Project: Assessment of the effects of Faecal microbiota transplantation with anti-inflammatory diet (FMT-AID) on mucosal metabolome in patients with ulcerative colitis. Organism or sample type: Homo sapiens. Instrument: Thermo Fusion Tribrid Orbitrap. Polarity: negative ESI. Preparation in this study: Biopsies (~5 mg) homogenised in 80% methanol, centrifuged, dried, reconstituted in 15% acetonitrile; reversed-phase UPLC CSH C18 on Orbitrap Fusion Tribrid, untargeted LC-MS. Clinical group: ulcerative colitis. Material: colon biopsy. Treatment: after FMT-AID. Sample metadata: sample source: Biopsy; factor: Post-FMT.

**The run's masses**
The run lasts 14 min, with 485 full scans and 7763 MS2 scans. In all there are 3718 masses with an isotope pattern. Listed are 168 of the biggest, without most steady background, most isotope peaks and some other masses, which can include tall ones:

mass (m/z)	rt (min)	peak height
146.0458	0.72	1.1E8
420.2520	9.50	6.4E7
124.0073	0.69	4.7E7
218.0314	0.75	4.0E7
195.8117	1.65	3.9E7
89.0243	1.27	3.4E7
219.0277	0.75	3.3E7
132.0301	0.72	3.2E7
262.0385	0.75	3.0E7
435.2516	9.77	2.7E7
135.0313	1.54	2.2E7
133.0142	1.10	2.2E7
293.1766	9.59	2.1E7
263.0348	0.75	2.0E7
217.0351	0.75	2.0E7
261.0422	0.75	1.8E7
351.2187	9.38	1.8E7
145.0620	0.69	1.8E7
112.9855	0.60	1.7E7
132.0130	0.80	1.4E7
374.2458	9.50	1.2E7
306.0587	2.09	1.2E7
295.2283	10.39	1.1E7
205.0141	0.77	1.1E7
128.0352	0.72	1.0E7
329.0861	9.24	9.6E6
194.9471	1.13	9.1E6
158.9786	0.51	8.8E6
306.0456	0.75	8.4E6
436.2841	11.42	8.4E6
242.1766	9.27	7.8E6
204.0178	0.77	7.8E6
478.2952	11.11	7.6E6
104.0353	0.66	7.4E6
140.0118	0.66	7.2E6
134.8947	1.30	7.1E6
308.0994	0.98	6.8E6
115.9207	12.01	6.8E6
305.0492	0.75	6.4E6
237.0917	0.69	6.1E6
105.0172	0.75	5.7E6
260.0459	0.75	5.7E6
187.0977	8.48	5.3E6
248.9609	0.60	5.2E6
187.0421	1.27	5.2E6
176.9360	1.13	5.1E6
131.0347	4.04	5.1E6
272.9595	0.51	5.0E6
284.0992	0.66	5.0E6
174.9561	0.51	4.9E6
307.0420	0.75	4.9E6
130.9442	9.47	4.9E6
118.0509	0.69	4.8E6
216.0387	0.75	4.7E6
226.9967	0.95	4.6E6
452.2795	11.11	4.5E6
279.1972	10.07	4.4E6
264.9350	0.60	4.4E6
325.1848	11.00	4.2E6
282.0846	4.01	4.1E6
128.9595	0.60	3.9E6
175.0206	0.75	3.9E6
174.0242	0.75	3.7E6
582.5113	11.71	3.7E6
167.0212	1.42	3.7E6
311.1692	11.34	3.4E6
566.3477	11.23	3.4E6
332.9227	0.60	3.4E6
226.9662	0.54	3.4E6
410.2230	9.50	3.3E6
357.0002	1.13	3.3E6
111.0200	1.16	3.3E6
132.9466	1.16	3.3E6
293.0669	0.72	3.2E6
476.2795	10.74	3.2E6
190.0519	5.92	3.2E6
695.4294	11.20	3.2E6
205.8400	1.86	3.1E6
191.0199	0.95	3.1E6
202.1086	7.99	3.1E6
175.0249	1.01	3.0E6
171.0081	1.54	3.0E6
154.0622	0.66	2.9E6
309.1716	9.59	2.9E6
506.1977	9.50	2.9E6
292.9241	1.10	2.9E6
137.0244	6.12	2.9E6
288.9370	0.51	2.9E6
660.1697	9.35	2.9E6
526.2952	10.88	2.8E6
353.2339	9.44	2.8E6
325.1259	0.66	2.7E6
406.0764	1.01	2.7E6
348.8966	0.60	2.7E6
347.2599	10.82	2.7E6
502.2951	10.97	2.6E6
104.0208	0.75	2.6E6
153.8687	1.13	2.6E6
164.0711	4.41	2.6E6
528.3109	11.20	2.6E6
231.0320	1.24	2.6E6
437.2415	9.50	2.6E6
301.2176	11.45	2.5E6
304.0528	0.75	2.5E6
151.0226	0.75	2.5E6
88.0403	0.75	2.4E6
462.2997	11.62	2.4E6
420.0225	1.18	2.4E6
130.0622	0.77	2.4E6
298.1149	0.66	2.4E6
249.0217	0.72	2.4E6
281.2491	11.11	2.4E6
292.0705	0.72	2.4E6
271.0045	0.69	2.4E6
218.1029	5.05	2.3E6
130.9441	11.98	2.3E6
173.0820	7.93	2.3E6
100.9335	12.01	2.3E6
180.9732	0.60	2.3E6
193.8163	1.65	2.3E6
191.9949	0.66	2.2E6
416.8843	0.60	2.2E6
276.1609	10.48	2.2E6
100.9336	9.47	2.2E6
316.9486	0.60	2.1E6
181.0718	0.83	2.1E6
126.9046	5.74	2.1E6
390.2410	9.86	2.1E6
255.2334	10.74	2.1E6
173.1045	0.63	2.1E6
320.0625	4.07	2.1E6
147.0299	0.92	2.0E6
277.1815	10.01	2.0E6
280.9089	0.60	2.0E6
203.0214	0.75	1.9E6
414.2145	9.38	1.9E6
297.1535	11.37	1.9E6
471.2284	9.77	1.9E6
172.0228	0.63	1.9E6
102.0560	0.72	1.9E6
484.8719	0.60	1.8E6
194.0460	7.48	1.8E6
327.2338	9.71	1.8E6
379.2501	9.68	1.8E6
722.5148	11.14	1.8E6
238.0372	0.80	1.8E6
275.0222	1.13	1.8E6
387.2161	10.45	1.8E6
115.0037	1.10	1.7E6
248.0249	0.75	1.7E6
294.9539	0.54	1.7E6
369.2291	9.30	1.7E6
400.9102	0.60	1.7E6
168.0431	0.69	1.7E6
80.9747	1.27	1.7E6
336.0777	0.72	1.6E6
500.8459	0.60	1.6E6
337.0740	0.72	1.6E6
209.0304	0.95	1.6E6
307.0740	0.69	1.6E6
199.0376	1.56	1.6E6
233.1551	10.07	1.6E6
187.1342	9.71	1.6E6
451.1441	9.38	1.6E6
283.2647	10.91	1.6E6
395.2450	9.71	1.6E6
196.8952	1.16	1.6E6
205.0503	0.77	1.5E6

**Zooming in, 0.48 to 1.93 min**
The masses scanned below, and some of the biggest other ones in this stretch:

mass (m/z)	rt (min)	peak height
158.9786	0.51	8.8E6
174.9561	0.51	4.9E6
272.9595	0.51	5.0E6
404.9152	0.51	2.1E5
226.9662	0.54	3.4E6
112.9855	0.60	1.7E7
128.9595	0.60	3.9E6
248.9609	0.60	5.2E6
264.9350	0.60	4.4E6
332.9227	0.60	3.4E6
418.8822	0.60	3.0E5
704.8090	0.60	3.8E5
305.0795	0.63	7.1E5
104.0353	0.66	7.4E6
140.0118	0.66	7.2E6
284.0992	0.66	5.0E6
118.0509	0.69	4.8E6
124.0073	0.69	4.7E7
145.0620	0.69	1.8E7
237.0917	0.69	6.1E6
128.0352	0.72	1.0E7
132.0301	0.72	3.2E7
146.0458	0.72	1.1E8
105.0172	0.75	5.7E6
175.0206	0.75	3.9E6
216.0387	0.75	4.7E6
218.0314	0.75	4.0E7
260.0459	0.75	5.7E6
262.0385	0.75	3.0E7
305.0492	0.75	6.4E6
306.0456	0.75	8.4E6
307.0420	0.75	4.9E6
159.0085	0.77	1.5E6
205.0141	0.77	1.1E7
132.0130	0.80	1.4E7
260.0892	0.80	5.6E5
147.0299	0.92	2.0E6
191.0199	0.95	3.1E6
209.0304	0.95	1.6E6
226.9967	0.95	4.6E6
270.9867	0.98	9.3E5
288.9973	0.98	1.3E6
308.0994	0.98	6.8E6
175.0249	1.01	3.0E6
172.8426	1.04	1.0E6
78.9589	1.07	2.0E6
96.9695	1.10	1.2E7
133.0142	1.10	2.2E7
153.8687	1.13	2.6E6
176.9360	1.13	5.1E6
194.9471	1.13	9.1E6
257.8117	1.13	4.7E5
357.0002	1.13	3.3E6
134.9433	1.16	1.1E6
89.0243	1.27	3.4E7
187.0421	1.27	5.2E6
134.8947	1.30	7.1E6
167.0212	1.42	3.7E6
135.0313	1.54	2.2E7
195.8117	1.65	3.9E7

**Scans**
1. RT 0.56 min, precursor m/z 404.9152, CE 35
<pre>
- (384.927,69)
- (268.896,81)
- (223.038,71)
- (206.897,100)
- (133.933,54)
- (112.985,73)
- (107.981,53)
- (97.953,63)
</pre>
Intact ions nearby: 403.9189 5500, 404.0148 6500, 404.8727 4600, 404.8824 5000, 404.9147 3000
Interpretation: Reads as inorganic or metal-containing ion. (p = 0.65) The spectrum may be mixed.

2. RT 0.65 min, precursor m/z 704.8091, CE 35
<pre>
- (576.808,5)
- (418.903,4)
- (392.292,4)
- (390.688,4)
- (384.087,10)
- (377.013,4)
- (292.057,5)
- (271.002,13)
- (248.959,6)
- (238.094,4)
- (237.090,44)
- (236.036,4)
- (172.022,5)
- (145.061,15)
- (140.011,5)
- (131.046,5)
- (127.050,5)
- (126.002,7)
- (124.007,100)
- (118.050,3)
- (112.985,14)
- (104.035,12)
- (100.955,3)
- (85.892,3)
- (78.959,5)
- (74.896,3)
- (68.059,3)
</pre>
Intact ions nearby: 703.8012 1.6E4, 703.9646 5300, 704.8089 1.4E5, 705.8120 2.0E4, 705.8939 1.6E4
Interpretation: No confident formula. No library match.

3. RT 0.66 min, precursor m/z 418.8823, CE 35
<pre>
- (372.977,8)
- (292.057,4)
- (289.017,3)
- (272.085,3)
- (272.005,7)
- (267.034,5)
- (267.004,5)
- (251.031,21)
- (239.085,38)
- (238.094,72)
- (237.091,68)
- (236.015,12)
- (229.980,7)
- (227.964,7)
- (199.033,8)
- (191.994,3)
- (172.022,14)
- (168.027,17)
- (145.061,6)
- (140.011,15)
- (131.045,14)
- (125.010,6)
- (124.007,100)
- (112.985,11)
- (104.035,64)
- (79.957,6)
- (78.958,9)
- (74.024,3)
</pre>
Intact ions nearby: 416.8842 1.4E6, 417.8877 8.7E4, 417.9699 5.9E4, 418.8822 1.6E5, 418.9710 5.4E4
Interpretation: No confident formula. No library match.

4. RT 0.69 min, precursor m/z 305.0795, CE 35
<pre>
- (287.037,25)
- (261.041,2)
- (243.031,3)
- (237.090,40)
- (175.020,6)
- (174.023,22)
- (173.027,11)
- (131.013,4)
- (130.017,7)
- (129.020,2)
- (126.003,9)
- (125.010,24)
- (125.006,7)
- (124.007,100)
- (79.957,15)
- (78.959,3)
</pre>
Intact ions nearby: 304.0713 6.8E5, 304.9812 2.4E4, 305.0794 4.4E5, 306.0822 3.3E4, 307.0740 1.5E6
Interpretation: [M-H+HCOONa]- of C8H18N2O4S, probably 4-(2-Hydroxyethyl)-1-piperazineethanesulfonic acid, O=S(=O)(O)CCN1CCN(CCO)CC1. This ion alone may not settle the call. (p = 0.87).
Fragment ions: 237.090 C8H17N2O4S-; 173.027 C7H9O3S-; 125.006 C6H5OS-; 124.007 C2H6NO3S- taurine

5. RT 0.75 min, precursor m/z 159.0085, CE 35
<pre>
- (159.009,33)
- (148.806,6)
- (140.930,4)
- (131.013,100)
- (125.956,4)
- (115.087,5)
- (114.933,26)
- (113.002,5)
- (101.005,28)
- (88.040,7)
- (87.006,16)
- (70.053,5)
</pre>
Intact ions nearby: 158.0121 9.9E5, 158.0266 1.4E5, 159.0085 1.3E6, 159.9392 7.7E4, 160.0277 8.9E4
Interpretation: Precursor loses CO to 131.013. No confident formula. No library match.

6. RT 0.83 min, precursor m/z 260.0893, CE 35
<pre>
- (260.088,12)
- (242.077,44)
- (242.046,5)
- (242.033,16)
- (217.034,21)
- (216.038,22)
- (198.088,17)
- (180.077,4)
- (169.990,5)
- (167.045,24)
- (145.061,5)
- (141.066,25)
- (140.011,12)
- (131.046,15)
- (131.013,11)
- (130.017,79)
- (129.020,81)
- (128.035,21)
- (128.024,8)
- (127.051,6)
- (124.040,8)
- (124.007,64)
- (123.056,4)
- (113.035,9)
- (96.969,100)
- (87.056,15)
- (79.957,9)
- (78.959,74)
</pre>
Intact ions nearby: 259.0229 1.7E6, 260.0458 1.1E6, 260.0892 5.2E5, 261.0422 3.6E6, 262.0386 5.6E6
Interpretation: Ion formula probably C9H14N3O6-. The spectrum may be mixed.

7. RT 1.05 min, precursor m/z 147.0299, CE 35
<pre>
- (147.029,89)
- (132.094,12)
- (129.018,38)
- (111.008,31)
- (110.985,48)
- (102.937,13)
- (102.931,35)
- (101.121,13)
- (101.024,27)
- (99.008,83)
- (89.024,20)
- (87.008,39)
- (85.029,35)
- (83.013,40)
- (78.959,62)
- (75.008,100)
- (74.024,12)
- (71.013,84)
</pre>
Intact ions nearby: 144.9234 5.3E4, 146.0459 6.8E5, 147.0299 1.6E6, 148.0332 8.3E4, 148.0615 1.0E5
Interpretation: Ion formula C5H7O5-; adduct and structure open. (p = 0.99).
Fragment ions: 147.029 precursor; 129.018 C5H5O4-; 111.008 C5H3O3-; 101.024 C4H5O3-; 99.008 C4H3O3-; 89.024 C3H5O3-; 87.008 C3H3O3-; 85.029 C4H5O2-; 83.013 C4H3O2-; 75.008 C2H3O3-; 71.013 C3H3O2-

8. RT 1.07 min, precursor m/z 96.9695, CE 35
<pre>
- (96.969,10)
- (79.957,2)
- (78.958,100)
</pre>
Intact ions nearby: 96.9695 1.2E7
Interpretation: Ion formula H2O4P-; adduct and structure open. Possibly formed in the source. (p = 0.91).
Fragment ions: 96.969 precursor; 78.958 O3P-

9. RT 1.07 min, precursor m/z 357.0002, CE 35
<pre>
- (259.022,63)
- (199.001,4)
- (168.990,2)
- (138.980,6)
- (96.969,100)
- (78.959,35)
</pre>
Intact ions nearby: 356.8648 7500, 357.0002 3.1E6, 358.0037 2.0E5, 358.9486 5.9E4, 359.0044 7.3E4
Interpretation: Ion formula C6H15O13P2-; adduct and structure open. (p = 0.99).
Fragment ions: 259.022 C6H12O9P-; 199.001 C4H8O7P-; 138.980 C2H4O5P-; 96.969 H2O4P-; 78.959 O3P-

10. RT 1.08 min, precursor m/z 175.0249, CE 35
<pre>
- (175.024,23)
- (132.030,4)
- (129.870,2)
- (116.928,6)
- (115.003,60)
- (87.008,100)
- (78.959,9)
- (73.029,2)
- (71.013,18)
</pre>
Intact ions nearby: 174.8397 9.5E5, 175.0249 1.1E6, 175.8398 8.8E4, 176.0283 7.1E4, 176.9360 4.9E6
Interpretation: Ion formula C6H7O6-; adduct and structure open. (p = 1.00).
Fragment ions: 175.024 precursor; 115.003 C4H3O4-; 87.008 C3H3O3-; 71.013 C3H3O2-

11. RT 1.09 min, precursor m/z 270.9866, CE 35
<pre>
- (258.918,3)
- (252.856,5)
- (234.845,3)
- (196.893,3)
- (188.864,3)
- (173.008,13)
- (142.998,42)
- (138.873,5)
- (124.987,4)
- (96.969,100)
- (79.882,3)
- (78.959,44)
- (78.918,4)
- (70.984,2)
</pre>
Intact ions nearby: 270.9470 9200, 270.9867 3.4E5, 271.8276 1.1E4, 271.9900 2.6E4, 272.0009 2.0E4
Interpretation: C6H8O10P-; most likely C6H9O10P as [M-H]-. No structure assigned. (p = 0.98).
Possible structures for C6H9O10P [M-H]- (probability): O=C1OC(C(O)(CO)OP(=O)(O)O)C(O)=C1O (10%); O=C1OC(C(O)CO)C(O)=C1OOP(=O)(O)O (5%); O=C1OC(CO)(C(O)OP(=O)(O)O)C(O)=C1O (in silico) (5%); O=C1OC(OP(=O)(O)O)(C(O)CO)C(O)=C1O (in silico) (3%); none of these (77%)
Fragment ions: 173.008 C6H5O6-; 142.998 C5H3O5-; 96.969 H2O4P-; 78.959 O3P-

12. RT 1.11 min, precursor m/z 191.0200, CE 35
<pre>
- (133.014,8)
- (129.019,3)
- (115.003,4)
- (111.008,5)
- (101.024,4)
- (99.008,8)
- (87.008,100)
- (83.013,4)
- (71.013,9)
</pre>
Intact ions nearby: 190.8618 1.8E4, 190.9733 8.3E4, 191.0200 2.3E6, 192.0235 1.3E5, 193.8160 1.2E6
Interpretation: Ion formula C6H7O7-; adduct and structure open. (p = 1.00).
Fragment ions: 133.014 C4H5O5-; 115.003 C4H3O4-; 111.008 C5H3O3-; 99.008 C4H3O3-; 87.008 C3H3O3-; 83.013 C4H3O2-; 71.013 C3H3O2-

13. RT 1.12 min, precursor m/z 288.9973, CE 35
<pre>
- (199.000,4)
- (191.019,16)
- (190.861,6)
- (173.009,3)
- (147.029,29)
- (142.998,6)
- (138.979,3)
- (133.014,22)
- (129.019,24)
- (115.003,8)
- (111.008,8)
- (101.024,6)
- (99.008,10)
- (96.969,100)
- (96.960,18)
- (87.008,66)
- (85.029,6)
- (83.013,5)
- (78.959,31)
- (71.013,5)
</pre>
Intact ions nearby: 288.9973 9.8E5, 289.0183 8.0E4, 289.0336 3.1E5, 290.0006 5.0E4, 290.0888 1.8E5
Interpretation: C6H10O11P-; most likely C6H11O11P as [M-H]-. No structure assigned. (p = 0.99).
Possible structures for C6H11O11P [M-H]- (probability): O=C(O)C(O)(C(=O)O)C(O)C(O)COP(=O)(O)O (in silico) (8%); 2,3,4-trihydroxy-5-phosphonooxyhexanedioic acid, O=C(O)C(O)C(O)C(O)C(OP(=O)(O)O)C(=O)O (7%); 2,3,5-trihydroxy-4-phosphonooxyadipic acid, O=C(O)C(O)C(O)C(OP(=O)(O)O)C(O)C(=O)O (5%); O=C(O)C(=O)C(O)C(O)C(O)C(O)OP(=O)(O)O (in silico) (3%); none of these (77%)
Fragment ions: 191.019 C6H7O7-; 147.029 C5H7O5-; 142.998 C5H3O5-; 133.014 C4H5O5-; 129.019 C5H5O4-; 115.003 C4H3O4-; 111.008 C5H3O3-; 101.024 C4H5O3-; 99.008 C4H3O3-; 96.969 H2O4P-; 87.008 C3H3O3-; 85.029 C4H5O2-; 83.013 C4H3O2-; 78.959 O3P-; 71.013 C3H3O2-

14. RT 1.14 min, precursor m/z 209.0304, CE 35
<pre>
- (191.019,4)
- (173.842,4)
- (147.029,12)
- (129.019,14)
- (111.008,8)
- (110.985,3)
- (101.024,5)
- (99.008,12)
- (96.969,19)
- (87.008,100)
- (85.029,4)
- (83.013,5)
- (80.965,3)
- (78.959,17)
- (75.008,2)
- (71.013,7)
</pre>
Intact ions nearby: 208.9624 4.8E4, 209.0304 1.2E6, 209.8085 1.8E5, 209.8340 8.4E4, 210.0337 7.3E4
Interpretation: Ion formula C6H9O8-; adduct and structure open. (p = 1.00).
Fragment ions: 147.029 C5H7O5-; 129.019 C5H5O4-; 111.008 C5H3O3-; 101.024 C4H5O3-; 99.008 C4H3O3-; 87.008 C3H3O3-; 83.013 C4H3O2-; 71.013 C3H3O2-

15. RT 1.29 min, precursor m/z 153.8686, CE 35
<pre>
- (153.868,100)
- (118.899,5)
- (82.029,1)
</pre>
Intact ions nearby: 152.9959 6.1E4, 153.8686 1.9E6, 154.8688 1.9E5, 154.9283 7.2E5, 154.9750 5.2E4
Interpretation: Reads as inorganic or metal-containing ion. This scan alone may not settle the call. (p = 0.78)

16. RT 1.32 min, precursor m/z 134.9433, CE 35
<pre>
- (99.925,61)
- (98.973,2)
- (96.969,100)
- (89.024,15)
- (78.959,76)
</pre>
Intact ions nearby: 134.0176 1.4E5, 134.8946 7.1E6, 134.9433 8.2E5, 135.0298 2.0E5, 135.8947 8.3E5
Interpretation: Reads as inorganic or metal-containing ion. (p = 0.80) The spectrum may be mixed.

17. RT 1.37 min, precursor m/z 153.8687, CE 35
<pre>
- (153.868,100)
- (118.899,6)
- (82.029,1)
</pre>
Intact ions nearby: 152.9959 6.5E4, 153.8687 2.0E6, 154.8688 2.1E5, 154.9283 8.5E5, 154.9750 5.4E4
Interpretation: Reads as inorganic or metal-containing ion. This scan alone may not settle the call. (p = 0.78)

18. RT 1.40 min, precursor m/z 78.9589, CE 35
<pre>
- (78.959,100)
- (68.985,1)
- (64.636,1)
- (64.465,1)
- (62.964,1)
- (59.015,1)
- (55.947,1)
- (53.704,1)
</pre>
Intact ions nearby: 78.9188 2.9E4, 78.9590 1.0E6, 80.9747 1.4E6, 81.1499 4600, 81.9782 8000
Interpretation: This mass peaks at the same time as that of scan 8, whose fragments include this mass, so it may be a piece broken off in the ion source. Going by this scan only: Reads as inorganic or metal-containing ion. (p = 0.65)

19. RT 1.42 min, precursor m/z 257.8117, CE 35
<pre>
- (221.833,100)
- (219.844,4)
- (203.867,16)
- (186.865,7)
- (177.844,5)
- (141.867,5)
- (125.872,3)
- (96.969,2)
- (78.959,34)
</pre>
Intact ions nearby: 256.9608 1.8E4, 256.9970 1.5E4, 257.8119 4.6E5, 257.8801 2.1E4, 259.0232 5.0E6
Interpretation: Reads as inorganic or metal-containing ion. (p = 0.80)

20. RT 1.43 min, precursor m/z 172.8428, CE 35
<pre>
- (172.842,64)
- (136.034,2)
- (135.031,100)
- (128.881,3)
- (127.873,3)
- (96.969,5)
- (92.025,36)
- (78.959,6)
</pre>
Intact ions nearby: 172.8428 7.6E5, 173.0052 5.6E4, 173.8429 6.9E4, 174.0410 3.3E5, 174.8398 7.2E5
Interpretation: Reads as inorganic or metal-containing ion. This scan alone may not settle the call. (p = 0.75)

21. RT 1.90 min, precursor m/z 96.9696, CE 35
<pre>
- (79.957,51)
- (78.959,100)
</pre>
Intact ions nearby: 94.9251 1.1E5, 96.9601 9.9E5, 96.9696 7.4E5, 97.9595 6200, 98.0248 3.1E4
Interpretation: Ion formula H2O4P-; adduct and structure open. Possibly formed in the source. (p = 0.98) The spectrum may be mixed.
Fragment ions: 78.959 O3P-

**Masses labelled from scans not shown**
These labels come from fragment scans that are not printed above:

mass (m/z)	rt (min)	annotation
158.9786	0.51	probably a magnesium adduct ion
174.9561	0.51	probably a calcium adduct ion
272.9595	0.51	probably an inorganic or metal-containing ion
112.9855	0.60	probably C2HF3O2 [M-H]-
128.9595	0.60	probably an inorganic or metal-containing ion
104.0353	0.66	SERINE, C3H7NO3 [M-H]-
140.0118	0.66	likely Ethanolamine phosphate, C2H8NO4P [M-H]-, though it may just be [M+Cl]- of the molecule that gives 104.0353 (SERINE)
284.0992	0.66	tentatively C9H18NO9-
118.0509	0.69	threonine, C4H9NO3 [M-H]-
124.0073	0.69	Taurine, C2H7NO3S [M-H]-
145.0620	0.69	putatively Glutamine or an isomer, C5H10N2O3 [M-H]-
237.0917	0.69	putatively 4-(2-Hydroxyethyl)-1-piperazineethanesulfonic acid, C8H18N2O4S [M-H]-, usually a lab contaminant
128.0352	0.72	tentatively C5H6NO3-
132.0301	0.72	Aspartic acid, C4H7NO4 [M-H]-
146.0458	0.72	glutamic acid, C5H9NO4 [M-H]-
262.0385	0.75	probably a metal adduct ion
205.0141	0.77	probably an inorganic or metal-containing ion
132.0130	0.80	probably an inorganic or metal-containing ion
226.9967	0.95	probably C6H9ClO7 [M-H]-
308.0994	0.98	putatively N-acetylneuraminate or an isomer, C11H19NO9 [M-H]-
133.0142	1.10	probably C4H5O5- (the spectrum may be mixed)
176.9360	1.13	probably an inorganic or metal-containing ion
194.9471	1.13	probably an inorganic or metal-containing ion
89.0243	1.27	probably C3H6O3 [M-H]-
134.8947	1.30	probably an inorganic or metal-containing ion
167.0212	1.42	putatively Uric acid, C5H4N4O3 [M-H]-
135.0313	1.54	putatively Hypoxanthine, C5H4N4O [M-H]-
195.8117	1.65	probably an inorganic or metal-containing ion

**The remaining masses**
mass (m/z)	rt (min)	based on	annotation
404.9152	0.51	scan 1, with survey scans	probably an isotope peak of 402.9177
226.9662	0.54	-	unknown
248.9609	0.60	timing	probably [2M+Na-2H]- of the molecule that gives 112.9855 (C2HF3O2)
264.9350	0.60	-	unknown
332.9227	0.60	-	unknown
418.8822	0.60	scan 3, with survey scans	probably an isotope peak of 416.8843
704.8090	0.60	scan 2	unknown
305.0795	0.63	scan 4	likely 4-(2-Hydroxyethyl)-1-piperazineethanesulfonic acid, C8H18N2O4S [M-H+HCOONa]-, usually a lab contaminant
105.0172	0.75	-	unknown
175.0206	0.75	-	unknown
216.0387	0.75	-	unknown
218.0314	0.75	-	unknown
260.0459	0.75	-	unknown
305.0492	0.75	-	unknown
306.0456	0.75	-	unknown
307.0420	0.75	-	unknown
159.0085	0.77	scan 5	unknown
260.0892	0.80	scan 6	tentatively C9H14N3O6- (the spectrum may be mixed)
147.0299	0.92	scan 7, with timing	C5H7O5-, probably an in-source fragment of the molecule that gives 209.0304 (C6H9O8-)
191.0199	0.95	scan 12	C6H7O7-
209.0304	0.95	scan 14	C6H9O8-
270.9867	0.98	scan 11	probably C6H9O10P [M-H]-
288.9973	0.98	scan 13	probably C6H11O11P [M-H]-
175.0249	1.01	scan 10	C6H7O6-
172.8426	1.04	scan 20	probably an inorganic or metal-containing ion
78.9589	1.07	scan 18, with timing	probably an in-source fragment of the molecule that gives 96.9695 (H2O4P-)
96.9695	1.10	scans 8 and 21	probably H2O4P-
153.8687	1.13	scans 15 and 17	probably an inorganic or metal-containing ion
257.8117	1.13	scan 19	probably an inorganic or metal-containing ion
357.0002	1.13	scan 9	C6H15O13P2-
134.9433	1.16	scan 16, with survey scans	probably an isotope peak of 132.9466
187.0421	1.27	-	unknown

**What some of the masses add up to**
- At 0.60 min, 2 masses probably come from one molecule, C2HF3O2: 112.9855 [M-H]- and 248.9609 [2M+Na-2H]-.